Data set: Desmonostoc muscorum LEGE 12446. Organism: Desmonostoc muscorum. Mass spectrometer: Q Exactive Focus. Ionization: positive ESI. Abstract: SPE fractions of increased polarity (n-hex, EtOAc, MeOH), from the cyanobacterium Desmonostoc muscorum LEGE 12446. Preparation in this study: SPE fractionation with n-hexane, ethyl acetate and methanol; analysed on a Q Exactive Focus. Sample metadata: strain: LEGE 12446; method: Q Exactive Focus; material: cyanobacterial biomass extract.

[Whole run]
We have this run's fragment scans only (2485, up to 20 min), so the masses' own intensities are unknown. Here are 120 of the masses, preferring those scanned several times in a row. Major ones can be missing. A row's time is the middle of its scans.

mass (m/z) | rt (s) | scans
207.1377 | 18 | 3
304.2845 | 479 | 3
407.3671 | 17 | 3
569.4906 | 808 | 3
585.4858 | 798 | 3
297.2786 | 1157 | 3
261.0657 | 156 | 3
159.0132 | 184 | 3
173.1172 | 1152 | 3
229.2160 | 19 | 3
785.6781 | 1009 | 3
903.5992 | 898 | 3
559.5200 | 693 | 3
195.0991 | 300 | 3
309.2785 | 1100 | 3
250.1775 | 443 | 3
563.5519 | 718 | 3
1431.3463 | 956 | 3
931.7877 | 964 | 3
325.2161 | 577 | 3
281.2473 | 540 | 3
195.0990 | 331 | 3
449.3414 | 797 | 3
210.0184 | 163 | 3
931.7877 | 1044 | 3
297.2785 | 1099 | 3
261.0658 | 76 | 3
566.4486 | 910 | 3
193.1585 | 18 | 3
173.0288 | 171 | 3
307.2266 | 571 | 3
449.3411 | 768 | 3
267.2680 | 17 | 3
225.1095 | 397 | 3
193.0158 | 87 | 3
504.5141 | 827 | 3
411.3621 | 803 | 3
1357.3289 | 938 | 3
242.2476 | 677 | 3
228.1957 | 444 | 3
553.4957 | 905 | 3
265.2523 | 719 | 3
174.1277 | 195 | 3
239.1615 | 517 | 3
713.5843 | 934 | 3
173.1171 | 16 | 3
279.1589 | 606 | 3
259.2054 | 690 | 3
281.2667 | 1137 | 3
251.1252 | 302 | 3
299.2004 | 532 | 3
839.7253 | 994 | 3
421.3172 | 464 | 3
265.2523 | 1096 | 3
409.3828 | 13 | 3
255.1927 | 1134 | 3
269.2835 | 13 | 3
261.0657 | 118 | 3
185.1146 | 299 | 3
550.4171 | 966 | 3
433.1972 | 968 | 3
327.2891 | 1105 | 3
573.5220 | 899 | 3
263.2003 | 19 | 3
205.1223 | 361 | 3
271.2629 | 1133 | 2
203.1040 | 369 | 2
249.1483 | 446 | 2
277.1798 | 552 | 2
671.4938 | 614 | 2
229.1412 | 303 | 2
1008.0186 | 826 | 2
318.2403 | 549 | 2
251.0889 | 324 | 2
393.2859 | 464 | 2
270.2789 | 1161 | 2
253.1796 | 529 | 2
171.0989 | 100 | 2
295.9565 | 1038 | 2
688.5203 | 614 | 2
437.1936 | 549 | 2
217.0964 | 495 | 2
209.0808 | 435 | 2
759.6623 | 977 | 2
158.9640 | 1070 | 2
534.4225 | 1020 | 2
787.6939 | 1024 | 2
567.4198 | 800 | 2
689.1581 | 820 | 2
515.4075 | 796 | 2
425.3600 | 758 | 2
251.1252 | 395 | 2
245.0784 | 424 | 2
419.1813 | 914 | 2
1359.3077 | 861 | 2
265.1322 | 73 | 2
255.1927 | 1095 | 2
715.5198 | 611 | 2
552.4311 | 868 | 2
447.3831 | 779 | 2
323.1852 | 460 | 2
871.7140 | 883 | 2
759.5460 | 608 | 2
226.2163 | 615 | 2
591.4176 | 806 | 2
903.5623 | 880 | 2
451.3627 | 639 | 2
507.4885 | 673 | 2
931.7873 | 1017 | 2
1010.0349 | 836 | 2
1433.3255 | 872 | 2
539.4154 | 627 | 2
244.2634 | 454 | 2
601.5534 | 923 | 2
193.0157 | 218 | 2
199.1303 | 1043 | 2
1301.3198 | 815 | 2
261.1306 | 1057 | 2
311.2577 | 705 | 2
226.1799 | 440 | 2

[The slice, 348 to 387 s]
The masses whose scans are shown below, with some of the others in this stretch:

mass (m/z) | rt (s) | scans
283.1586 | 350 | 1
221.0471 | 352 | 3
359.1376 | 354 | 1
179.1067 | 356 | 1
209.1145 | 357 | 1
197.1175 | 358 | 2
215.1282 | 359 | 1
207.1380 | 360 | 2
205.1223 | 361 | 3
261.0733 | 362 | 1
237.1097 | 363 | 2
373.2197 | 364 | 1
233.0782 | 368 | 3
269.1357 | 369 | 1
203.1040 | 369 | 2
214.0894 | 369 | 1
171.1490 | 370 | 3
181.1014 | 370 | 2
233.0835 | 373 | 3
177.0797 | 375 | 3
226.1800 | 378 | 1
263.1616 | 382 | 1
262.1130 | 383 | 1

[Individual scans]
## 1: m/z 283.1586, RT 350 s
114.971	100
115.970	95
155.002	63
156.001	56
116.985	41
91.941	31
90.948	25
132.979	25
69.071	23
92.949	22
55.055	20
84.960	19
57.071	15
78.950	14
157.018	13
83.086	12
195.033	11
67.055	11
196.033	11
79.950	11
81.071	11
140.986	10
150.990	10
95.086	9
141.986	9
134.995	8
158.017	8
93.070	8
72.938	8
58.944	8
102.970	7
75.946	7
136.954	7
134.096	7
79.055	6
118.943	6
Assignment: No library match. Formula: undetermined. Small ions: 95.086 C7H11+, 93.070 C7H9+, 83.086 C6H11+, 81.071 C6H9+, 79.055 C6H7+, 69.071 C5H9+.

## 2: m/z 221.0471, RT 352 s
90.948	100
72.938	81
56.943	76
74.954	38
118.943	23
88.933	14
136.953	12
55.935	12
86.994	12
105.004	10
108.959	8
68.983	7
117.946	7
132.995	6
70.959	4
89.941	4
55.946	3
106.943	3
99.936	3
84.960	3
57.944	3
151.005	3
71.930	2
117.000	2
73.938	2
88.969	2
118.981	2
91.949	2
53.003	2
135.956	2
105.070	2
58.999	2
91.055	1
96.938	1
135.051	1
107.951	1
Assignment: Reads as inorganic or metal-containing ion.

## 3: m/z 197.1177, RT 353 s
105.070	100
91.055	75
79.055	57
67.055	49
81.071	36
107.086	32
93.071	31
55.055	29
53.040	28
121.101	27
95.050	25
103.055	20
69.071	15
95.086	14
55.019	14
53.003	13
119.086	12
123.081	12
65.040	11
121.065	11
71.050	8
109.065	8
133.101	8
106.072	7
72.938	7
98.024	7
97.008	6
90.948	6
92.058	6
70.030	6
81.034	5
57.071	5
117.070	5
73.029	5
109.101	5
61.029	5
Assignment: C11H17O3+; most likely C11H16O3 as [M+H]+. No structure assigned.
Structure candidates for C11H16O3 [M+H]+, most likely first:
  15% Loliolide, CC1(C)CC(O)CC2(C)OC(=O)C=C12
  85% other
Peak assignments:
  133.101 C10H13+
  123.081 C8H11O+
  121.101 C9H13+
  121.065 C8H9O+
  119.086 C9H11+
  117.070 C9H9+
  109.101 C8H13+
  109.065 C7H9O+
  107.086 C8H11+
  105.070 C8H9+
  103.055 C8H7+
  95.086 C7H11+
  95.050 C6H7O+
  93.071 C7H9+
  91.055 C7H7+
  81.071 C6H9+
  81.034 C5H5O+
  79.055 C6H7+
  73.029 C3H5O2+
  71.050 C4H7O+
  69.071 C5H9+
  67.055 C5H7+
  65.040 C5H5+
  61.029 C2H5O2+
  57.071 C4H9+
  55.055 C4H7+
  55.019 C3H3O+
  53.040 C4H5+
  53.003 C3HO+

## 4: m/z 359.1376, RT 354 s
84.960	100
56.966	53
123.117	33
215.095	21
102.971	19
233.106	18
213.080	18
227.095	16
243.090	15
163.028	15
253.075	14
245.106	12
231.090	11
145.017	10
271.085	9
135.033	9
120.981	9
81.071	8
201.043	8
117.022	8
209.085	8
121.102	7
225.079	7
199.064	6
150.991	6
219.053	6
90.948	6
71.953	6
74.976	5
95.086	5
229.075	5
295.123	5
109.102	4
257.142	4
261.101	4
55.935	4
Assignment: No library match. Formula: undetermined. Small ions: 123.117 C9H15+, 121.102 C9H13+, 95.086 C7H11+, 81.071 C6H9+.

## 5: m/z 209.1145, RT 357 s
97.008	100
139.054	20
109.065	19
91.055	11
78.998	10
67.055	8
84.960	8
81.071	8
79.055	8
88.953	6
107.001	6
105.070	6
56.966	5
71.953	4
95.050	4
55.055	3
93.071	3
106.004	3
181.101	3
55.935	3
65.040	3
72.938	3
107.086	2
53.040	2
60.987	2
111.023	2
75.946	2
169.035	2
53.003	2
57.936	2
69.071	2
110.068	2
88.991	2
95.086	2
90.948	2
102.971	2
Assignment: Ion formula probably C10H18NaO3+. The call may need more than this one scan. Some main peaks are unassigned, so the spectrum may be mixed.

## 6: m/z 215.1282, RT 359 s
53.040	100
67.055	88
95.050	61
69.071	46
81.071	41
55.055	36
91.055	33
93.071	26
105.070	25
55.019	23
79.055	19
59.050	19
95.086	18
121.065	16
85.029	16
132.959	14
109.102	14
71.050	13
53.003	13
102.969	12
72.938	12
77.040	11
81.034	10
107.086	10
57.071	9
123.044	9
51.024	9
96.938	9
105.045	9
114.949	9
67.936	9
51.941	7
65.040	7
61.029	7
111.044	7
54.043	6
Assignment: C11H19O4+; most likely C11H18O4 as [M+H]+. No structure assigned.
Peak assignments:
  121.065 C8H9O+
  111.044 C6H7O2+
  109.102 C8H13+
  107.086 C8H11+
  105.070 C8H9+
  95.086 C7H11+
  95.050 C6H7O+
  93.071 C7H9+
  91.055 C7H7+
  85.029 C4H5O2+
  81.071 C6H9+
  81.034 C5H5O+
  79.055 C6H7+
  77.040 C6H5+
  71.050 C4H7O+
  69.071 C5H9+
  67.055 C5H7+
  65.040 C5H5+
  61.029 C2H5O2+
  59.050 C3H7O+
  57.071 C4H9+
  55.055 C4H7+
  55.019 C3H3O+
  53.040 C4H5+
  53.003 C3HO+
  51.024 C4H3+

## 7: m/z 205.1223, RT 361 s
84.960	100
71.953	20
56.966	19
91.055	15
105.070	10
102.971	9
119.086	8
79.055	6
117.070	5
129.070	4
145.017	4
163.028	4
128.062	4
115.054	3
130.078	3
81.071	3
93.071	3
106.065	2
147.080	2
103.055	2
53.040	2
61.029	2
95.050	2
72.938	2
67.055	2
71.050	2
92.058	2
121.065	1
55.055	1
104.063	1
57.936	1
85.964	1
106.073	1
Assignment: Ion formula probably C13H17O2+. The call may need more than this one scan. Some main peaks are unassigned, so the spectrum may be mixed.

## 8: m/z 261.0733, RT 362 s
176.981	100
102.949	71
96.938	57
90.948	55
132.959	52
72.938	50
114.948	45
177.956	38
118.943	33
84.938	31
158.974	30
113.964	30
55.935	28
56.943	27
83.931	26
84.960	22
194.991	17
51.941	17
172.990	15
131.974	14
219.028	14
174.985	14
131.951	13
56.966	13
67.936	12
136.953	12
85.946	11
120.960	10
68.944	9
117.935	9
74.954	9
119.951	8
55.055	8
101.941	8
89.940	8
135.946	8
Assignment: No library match. Formula: undetermined. Losses from the precursor: C3H6 to 219.028.

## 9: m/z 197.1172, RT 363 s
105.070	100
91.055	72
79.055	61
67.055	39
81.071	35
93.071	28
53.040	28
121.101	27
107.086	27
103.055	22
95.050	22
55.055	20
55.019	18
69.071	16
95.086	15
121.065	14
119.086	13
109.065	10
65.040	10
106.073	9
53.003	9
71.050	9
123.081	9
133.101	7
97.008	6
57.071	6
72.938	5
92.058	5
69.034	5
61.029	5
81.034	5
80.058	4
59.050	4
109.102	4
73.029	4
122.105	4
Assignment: Elutes with scan 6, and together they fit one molecule, C11H18O4, as [M+H]+ there and [M+H-H2O]+ here. That would make the ion C11H17O3+.
Structure candidates for C11H16O3 [M+H]+, most likely first:
  15% Loliolide, CC1(C)CC(O)CC2(C)OC(=O)C=C12
  85% other
Peak assignments:
  133.101 C10H13+
  123.081 C8H11O+
  121.101 C9H13+
  121.065 C8H9O+
  119.086 C9H11+
  109.065 C7H9O+
  107.086 C8H11+
  105.070 C8H9+
  103.055 C8H7+
  95.086 C7H11+
  95.050 C6H7O+
  93.071 C7H9+
  91.055 C7H7+
  81.071 C6H9+
  81.034 C5H5O+
  79.055 C6H7+
  71.050 C4H7O+
  69.071 C5H9+
  69.034 C4H5O+
  67.055 C5H7+
  65.040 C5H5+
  61.029 C2H5O2+
  59.050 C3H7O+
  57.071 C4H9+
  55.055 C4H7+
  55.019 C3H3O+
  53.040 C4H5+
  53.003 C3HO+

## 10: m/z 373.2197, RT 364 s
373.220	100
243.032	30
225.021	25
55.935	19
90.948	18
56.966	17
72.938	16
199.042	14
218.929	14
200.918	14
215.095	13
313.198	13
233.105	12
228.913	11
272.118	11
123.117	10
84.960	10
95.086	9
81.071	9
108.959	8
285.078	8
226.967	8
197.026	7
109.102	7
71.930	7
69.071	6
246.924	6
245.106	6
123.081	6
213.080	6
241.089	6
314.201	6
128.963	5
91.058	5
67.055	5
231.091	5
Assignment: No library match. Formula: undetermined. Small ions: 123.081 C8H11O+, 109.102 C8H13+, 95.086 C7H11+, 81.071 C6H9+, 69.071 C5H9+, 67.055 C5H7+.

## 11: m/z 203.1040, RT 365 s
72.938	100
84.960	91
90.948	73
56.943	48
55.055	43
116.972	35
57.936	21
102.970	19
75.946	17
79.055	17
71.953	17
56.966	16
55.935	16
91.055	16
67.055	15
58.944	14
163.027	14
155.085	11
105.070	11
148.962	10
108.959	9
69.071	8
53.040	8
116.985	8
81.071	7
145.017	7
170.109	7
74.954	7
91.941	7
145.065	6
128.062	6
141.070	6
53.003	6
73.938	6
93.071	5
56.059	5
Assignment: The ion is C11H16NaO2+. This ion alone may not settle the call. Some main peaks are unassigned, so the spectrum may be mixed.

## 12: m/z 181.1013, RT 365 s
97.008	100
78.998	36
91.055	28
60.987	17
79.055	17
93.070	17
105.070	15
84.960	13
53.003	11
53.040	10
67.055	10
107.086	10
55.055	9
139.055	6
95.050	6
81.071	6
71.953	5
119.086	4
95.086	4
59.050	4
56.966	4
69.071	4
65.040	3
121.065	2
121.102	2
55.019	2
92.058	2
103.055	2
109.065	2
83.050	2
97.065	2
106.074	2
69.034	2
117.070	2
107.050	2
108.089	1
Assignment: Reads as calcium adduct ion (CaC8H17N2+).

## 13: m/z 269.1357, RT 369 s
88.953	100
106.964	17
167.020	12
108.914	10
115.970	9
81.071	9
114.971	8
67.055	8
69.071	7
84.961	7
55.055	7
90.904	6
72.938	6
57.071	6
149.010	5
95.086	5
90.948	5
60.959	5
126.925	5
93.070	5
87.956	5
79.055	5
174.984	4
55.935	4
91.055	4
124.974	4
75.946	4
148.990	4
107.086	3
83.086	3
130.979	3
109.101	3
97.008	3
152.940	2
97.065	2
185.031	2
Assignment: Ion formula probably C12H22NaO5+. The call may need more than this one scan. Some main peaks are unassigned, so the spectrum may be mixed.

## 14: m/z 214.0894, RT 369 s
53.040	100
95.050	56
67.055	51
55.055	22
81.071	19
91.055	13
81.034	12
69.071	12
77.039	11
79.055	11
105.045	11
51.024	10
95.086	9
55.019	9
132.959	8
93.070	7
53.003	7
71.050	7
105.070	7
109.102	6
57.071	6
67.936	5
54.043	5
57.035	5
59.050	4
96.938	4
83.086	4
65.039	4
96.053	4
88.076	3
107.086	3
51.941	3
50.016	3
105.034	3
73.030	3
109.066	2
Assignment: The ion is C10H16NO2S+.
Peak assignments:
  109.102 C8H13+
  105.070 C8H9+
  95.086 C7H11+
  95.050 C6H7O+
  93.070 C7H9+
  91.055 C7H7+
  83.086 C6H11+
  81.071 C6H9+
  81.034 C5H5O+
  79.055 C6H7+
  77.039 C6H5+
  71.050 C4H7O+
  69.071 C5H9+
  67.055 C5H7+
  59.050 C3H7O+
  57.071 C4H9+
  57.035 C3H5O+
  55.055 C4H7+
  55.019 C3H3O+
  53.040 C4H5+
  53.003 C3HO+
  51.024 C4H3+

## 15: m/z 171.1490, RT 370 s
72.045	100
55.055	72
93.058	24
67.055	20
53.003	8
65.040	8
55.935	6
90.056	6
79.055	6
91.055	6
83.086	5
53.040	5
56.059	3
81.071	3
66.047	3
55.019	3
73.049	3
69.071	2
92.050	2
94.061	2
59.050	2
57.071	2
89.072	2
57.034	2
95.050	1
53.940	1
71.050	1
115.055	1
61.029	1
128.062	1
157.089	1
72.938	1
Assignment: Tentatively 3-Cyclohexyl-1,1-dimethylurea, CN(C)C(=O)NC1CCCCC1 (C9H18N2O, [M+H]+).
Structure candidates for C9H18N2O [M+H]+, most likely first:
  55% 3-Cyclohexyl-1,1-dimethylurea, CN(C)C(=O)NC1CCCCC1
  45% other
Peak assignments:
  93.058 C6H7N+•
  91.055 C7H7+
  83.086 C6H11+
  79.055 C6H7+
  72.045 C3H6NO+
  67.055 C5H7+
  65.040 C5H5+
  55.055 C4H7+
  53.040 C4H5+
  53.003 C3HO+

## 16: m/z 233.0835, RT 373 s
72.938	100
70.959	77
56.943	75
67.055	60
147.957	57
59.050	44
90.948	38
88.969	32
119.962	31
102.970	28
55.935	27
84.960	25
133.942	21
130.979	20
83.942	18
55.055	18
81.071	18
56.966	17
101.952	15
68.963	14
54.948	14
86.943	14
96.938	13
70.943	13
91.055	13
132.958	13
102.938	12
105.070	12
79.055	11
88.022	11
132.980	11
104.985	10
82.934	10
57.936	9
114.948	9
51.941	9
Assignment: Reads as iron adduct ion (FeC9H21O3+).

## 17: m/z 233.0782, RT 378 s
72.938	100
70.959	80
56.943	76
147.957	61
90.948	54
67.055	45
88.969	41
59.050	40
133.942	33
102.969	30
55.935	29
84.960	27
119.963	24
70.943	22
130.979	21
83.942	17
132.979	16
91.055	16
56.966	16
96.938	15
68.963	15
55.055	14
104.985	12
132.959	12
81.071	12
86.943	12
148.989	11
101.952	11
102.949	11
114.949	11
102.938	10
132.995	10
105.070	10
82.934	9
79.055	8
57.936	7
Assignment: C11H14NaO4+; most likely C11H14O4 as [M+Na]+. No structure assigned. Some main peaks are unassigned, so the spectrum may be mixed.

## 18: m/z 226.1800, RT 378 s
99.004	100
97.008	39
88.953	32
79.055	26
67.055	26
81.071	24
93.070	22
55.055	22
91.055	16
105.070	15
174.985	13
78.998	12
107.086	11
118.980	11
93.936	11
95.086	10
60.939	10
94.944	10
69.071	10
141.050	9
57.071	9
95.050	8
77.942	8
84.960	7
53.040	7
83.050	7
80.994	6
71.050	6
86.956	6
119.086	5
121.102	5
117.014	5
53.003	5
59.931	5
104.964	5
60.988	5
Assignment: Ion formula probably C13H24NO2+. Some main peaks are unassigned, so the spectrum may be mixed.

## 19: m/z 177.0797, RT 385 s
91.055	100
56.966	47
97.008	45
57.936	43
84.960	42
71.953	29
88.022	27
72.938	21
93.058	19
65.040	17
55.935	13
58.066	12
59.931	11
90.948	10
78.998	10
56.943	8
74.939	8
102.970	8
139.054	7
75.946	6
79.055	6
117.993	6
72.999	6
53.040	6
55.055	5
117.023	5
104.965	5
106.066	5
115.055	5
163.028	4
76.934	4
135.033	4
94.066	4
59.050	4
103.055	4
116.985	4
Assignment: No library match. Formula: undetermined.

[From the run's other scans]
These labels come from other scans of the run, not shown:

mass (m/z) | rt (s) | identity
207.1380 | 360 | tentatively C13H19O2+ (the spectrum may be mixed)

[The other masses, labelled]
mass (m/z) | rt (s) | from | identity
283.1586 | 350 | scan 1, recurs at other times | no label (perhaps background, or a peak's tail)
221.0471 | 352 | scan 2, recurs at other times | probably an inorganic or metal-containing ion (perhaps background, or a peak's tail)
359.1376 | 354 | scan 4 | no label
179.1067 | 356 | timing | probably [M+H-2H2O]+ of the molecule that gives 215.1282 (C11H18O4)
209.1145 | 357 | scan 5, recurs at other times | tentatively C10H18NaO3+ (the spectrum may be mixed) (perhaps background, or a peak's tail)
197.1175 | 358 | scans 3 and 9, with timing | probably [M+H-H2O]+ of the molecule that gives 215.1282 (C11H18O4)
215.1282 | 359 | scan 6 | probably C11H18O4 [M+H]+
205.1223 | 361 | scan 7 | tentatively C13H17O2+ (the spectrum may be mixed)
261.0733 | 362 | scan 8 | no label
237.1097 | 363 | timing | probably [M+Na]+ of the molecule that gives 215.1282 (C11H18O4)
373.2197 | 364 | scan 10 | no label
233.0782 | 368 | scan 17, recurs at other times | probably C11H14O4 [M+Na]+ (the spectrum may be mixed) (perhaps background, or a peak's tail)
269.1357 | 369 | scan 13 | tentatively C12H22NaO5+ (the spectrum may be mixed)
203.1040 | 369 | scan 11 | probably C11H16NaO2+ (the spectrum may be mixed)
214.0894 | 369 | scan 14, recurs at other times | C10H16NO2S+ (perhaps background, or a peak's tail)
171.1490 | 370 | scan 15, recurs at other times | tentatively 3-Cyclohexyl-1,1-dimethylurea, C9H18N2O [M+H]+ (perhaps background, or a peak's tail)
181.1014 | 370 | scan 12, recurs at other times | probably a calcium adduct ion (perhaps background, or a peak's tail)
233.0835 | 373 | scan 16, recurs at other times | probably an iron adduct ion (perhaps background, or a peak's tail)
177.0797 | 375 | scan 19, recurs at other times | no label (perhaps background, or a peak's tail)
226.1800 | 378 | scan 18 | tentatively C13H24NO2+ (the spectrum may be mixed)
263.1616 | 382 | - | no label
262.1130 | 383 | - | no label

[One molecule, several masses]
- At 359 s, 4 masses probably come from one molecule, C11H18O4: 215.1282 [M+H]+, 237.1097 [M+Na]+, 197.1175 [M+H-H2O]+ and 179.1067 [M+H-2H2O]+.